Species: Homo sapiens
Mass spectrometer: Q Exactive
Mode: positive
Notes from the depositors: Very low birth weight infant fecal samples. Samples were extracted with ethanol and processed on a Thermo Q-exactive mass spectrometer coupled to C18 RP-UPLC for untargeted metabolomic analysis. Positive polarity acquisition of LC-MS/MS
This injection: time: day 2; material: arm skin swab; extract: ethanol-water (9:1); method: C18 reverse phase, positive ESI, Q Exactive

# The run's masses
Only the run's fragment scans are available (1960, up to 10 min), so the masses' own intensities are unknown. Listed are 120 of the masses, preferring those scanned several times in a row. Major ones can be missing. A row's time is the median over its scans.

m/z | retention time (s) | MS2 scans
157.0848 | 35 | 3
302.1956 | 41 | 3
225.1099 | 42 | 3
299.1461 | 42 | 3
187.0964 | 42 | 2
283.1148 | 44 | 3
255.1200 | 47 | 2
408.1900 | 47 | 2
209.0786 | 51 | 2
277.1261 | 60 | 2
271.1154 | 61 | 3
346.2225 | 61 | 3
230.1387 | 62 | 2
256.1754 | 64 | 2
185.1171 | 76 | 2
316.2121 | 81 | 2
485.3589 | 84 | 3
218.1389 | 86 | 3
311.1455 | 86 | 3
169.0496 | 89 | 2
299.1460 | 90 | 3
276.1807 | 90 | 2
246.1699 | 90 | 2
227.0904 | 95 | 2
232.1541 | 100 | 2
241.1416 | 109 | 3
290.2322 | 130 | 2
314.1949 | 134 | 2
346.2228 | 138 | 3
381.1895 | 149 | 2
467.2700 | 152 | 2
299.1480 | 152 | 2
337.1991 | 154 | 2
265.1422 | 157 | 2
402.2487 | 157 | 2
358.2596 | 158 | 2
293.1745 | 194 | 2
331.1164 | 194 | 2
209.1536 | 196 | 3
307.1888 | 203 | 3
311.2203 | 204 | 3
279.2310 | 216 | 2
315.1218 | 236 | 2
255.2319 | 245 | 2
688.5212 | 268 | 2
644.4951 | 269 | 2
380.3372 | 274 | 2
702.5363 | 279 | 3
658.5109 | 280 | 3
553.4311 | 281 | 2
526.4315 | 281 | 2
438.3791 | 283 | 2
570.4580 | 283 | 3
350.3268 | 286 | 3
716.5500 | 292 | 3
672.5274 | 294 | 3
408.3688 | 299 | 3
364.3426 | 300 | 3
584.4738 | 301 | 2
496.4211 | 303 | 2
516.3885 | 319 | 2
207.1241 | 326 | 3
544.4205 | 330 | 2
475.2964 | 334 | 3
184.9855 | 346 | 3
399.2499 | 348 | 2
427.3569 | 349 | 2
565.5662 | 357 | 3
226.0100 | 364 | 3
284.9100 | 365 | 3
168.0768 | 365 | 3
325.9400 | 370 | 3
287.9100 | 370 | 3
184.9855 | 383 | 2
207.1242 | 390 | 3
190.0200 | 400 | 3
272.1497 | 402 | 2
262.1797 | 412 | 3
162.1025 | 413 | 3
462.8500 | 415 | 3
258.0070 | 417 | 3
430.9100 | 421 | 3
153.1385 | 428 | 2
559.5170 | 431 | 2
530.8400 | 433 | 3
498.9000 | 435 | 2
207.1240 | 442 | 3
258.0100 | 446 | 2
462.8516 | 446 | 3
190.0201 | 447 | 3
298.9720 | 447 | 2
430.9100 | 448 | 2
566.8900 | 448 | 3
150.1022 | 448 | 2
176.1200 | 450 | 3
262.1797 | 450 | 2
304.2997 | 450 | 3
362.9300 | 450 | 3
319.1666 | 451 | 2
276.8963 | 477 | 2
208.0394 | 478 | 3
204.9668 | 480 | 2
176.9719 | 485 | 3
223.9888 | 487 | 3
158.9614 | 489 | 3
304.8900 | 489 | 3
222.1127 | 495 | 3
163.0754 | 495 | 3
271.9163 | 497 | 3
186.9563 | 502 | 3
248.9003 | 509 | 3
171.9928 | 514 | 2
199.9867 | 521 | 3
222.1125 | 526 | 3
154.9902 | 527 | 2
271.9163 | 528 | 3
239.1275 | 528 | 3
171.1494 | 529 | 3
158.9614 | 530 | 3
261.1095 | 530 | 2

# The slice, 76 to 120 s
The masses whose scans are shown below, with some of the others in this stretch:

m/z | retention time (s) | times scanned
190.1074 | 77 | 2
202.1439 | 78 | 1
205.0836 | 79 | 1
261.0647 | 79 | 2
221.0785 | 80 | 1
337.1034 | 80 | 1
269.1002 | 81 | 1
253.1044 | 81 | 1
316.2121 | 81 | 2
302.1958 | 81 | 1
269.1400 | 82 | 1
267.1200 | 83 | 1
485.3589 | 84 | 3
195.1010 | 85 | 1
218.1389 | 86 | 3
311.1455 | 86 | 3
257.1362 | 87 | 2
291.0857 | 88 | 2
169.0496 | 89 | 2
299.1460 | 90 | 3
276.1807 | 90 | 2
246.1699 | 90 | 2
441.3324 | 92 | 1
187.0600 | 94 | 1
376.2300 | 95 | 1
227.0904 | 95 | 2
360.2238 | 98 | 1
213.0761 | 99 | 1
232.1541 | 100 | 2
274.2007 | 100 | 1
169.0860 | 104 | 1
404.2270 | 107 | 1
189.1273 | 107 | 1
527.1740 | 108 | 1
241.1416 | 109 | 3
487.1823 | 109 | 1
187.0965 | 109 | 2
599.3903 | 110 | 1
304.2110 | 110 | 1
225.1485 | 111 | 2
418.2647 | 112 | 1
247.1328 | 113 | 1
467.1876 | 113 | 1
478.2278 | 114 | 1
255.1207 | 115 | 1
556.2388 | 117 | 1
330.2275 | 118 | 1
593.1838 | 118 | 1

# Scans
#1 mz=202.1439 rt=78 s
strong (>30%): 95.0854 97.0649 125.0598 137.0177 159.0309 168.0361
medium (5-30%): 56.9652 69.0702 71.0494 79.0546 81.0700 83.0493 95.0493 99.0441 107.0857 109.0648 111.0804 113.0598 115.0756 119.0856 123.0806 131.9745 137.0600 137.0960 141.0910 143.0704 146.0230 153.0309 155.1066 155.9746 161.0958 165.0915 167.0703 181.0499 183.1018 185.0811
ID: Precursor loses C3H9N to 143.0704, C3H9NO2 to 111.0804. Fragments: 125.0598 C7H9O2+, 123.0806 C8H11O+, 97.0649 C6H9O+, 95.0854 C7H11+. C10H20NO3+; most likely C10H16O3 as [M+NH4]+. No structure assigned. (p = 0.81)

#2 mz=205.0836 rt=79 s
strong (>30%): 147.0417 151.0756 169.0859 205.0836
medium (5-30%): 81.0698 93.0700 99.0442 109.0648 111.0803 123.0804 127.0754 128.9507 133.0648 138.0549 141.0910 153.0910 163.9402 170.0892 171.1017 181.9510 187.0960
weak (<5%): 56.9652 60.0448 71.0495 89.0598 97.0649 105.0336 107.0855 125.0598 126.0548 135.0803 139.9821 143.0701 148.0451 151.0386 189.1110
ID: Tentative composition C10H14NaO3+. (p = 0.65).
Chance of each structure for C10H14O3 [M+Na]+:
  5% 2,2,6-trimethyl-7,7a-dihydro-3aH-1,3-benzodioxol-4-one, CC1=CC(=O)C2OC(C)(C)OC2C1
  4% 2,2-dimethyl-4,4a,8,8a-tetrahydro-1,3-benzodioxin-5-one, CC1(C)OCC2C(=O)C=CCC2O1
  3% 2,2,3a-trimethyl-4,7a-dihydro-1,3-benzodioxol-5-one, CC1(C)OC2C=CC(=O)CC2(C)O1
  88% something else

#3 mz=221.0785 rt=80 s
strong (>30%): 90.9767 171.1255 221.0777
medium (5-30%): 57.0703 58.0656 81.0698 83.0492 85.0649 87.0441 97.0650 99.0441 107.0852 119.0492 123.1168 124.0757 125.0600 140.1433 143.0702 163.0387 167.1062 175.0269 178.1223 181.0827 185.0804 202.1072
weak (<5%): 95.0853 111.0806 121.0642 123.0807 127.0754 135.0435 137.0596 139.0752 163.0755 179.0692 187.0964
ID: Tentative composition C10H14NaO4+. This scan alone may not settle the call.

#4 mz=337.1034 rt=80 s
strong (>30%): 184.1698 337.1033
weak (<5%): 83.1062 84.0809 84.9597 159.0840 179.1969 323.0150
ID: Tentative composition C18H18NaO5+. This scan alone may not settle the call.

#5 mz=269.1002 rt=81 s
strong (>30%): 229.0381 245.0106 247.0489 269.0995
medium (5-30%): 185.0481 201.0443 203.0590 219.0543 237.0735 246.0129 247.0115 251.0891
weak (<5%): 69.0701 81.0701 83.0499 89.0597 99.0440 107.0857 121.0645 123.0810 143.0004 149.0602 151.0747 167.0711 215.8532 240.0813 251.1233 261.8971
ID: Tentative composition C11H18NaO6+. This scan alone may not settle the call.

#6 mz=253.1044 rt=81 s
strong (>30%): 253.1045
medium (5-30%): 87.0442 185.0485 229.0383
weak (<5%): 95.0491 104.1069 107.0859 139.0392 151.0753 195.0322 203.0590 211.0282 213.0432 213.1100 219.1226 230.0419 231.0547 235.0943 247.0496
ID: Assigned product ions: 235.0943 C11H16NaO4+, 95.0491 C6H7O+, 87.0442 C4H7O2+. C11H18NaO5+; most likely C11H18O5 as [M+Na]+. No structure assigned.

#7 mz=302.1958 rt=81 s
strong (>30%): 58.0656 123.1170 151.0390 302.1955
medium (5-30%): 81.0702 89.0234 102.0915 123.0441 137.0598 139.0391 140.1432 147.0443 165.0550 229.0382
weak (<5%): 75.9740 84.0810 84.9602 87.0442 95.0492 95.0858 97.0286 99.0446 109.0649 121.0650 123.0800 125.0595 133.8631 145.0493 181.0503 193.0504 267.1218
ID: Precursor loses C6H10O5 to 140.1432. Fragments: 151.0390 C8H7O3+, 123.1170 C9H15+, 58.0656 C3H8N+. Tentative composition C15H28NO5+. (p = 0.50).
Chance of each structure for C15H27NO5 [M+H]+:
  38% CC1(C)CC(OC(=O)CCC(=O)OCCO)CC(C)(C)N1
  62% something else

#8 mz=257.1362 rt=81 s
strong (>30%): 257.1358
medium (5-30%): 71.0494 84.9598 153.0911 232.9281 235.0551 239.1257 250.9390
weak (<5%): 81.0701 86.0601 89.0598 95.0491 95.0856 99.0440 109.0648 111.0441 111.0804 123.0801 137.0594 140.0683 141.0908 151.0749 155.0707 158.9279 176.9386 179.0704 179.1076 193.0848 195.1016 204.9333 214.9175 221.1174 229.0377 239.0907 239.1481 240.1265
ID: Precursor loses H2O to 239.1257. By mass alone: 95.0856 C7H11+, 89.0598 C4H9O2+, 86.0601 C4H8NO+, 81.0701 C6H9+, 71.0494 C4H7O+. Often a marker: 89.0598 (polyethylene glycol unit); isomers are possible. Formula: undetermined. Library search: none.

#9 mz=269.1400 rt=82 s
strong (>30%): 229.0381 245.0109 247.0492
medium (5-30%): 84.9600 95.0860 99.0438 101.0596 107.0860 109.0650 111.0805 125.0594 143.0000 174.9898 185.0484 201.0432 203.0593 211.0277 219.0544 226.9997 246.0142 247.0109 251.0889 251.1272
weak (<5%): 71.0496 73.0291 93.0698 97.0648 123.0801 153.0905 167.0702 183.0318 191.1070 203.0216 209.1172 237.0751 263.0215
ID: Probably not a sample metabolite as such: calcium adduct ion, CaC11H26O3Na+. (p = 0.59)

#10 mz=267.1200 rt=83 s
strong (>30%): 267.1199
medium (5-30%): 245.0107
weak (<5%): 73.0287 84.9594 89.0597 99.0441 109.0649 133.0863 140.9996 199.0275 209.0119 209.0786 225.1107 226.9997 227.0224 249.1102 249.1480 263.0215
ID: Precursor loses C2H2O to 225.1107. Ion formula C12H20NaO5+; adduct and structure open. This scan alone may not settle the call.

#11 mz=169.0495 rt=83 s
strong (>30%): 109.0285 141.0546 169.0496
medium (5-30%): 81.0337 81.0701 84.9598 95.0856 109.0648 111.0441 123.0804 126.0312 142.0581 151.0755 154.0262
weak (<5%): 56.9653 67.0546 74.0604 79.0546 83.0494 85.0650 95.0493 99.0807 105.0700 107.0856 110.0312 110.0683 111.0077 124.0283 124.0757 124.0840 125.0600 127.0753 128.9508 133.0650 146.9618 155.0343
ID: Precursor loses CO to 141.0546, C2H4O2 to 109.0285. Assigned ions: 141.0546 C7H9O3+, 111.0441 C6H7O2+, 109.0285 C6H5O2+, 81.0701 C6H9+. C8H9O4+; most likely C8H8O4 as [M+H]+. No structure assigned. (p = 0.86)

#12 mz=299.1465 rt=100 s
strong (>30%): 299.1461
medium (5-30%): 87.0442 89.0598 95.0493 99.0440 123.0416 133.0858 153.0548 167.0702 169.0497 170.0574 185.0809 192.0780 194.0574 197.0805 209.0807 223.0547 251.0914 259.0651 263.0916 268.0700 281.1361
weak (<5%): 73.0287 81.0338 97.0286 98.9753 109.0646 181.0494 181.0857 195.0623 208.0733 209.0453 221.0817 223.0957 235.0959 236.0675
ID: Precursor loses H2O to 281.1361. Ion formula C13H24NaO6+; adduct and structure open. This scan alone may not settle the call.

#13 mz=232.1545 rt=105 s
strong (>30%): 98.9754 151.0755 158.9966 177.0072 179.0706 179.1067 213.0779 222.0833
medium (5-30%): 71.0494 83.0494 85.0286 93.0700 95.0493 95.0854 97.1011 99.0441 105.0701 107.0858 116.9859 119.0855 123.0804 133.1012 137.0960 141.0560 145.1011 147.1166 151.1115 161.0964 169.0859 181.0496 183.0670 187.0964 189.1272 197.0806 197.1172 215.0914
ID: Precursor loses H2O + NH3 to 197.1172. Peaks explained: 179.1067 C11H15O2+, 151.0755 C9H11O2+, 119.0855 C9H11+. C11H22NO4+; most likely C11H18O4 as [M+NH4]+. No structure assigned. Some main peaks are unassigned, so the spectrum may be mixed.

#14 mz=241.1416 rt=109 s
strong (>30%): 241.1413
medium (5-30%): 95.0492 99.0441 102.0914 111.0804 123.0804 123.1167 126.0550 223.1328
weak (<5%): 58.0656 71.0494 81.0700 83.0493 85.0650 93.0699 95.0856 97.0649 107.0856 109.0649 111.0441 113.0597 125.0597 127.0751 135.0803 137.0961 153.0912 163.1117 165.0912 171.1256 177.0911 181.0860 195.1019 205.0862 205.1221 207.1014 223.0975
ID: Tentative composition C11H22NaO4+. This ion alone may not settle the call. (p = 0.77)

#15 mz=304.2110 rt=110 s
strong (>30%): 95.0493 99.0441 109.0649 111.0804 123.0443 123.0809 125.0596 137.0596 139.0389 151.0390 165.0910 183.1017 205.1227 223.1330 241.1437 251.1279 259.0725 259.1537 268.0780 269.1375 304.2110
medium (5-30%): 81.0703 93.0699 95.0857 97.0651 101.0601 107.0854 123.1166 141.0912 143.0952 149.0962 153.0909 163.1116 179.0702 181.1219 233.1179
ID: Precursor loses C2H7N to 259.1537. Tentative composition C15H30NO5+. This ion alone may not settle the call. (p = 0.57)

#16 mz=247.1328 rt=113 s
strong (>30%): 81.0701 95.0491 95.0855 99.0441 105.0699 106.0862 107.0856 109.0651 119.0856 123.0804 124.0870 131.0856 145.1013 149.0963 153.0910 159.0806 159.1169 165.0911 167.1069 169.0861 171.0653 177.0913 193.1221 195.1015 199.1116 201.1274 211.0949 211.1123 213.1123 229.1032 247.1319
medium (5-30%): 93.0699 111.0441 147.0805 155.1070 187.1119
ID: Fragment formulas: 199.1116 C14H15O+, 195.1015 C11H15O3+, 177.0913 C11H13O2+, 165.0911 C10H13O2+, 123.0804 C8H11O+, 95.0491 C6H7O+. Ion formula C15H19O3+; adduct and structure open. (p = 1.00)

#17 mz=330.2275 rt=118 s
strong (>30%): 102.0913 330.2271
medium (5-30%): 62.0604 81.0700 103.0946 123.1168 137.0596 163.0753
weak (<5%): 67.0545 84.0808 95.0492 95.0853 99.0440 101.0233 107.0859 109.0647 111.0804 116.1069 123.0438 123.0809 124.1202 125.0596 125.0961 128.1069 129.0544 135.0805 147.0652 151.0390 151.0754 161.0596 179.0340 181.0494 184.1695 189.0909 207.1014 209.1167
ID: Tentative composition C17H32NO5+. This scan alone may not settle the call. (p = 0.79)

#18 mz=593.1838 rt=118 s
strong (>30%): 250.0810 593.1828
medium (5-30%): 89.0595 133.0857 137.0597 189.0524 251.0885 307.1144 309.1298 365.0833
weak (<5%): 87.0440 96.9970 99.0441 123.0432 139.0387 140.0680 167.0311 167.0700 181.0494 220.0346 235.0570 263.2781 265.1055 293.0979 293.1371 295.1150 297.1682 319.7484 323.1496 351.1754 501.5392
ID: Peaks explained: 251.0885 C11H16NaO5+, 189.0524 C9H10NaO3+, 89.0595 C4H9O2+. C26H34NaO14+; most likely C26H34O14 as [M+Na]+. No structure assigned. (p = 0.96).
Chance of each structure for C26H34O14 [M+Na]+:
  19% COc1cc(C(=O)OCC2OC(Oc3c(OC)cc(CC(O)CO)cc3OC)C(O)C(O)C2O)cc(OC)c1O (in silico)
  81% something else

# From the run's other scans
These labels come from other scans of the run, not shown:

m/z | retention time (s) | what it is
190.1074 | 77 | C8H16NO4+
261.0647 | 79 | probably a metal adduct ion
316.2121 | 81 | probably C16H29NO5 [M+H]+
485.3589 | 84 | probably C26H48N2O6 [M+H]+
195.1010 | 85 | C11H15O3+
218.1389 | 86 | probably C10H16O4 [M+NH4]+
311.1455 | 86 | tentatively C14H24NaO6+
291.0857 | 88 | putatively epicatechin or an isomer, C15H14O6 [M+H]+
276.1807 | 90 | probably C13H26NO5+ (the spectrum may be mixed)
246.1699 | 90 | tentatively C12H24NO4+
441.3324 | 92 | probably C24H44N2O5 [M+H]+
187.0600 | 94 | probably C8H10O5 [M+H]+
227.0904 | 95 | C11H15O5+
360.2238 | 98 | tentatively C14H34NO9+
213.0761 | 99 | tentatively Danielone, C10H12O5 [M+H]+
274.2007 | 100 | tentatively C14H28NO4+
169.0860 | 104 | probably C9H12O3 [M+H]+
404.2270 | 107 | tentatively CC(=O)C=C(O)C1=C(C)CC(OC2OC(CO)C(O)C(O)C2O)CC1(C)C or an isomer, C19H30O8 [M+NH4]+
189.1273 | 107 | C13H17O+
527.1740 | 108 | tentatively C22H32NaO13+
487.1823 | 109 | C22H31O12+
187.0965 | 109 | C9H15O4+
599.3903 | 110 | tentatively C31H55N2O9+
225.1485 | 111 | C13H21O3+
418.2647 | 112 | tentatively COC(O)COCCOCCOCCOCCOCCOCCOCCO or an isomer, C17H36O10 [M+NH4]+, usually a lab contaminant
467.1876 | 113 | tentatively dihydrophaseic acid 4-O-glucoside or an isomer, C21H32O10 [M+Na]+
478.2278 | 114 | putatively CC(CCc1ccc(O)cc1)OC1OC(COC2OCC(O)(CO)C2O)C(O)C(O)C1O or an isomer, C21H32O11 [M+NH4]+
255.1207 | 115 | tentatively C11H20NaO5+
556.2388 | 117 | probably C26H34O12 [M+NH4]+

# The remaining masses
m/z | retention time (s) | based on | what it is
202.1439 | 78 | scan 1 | probably C10H16O3 [M+NH4]+
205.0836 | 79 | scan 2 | tentatively C10H14NaO3+
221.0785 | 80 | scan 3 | tentatively C10H14NaO4+
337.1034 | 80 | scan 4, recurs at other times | tentatively C18H18NaO5+ (perhaps background, or a peak's tail)
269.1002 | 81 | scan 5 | tentatively C11H18NaO6+
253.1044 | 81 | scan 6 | probably C11H18O5 [M+Na]+
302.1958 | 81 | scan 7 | tentatively C15H28NO5+
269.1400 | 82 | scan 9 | probably a calcium adduct ion
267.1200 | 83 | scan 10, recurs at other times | probably C12H20NaO5+ (perhaps background, or a peak's tail)
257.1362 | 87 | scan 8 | unassigned
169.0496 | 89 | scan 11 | probably C8H8O4 [M+H]+
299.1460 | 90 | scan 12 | probably C13H24NaO6+
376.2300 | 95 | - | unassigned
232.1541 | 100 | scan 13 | probably C11H18O4 [M+NH4]+ (the spectrum may be mixed)
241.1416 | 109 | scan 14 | tentatively C11H22NaO4+
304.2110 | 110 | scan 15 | tentatively C15H30NO5+
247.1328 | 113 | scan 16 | C15H19O3+
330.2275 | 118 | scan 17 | tentatively C17H32NO5+
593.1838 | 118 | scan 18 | probably C26H34O14 [M+Na]+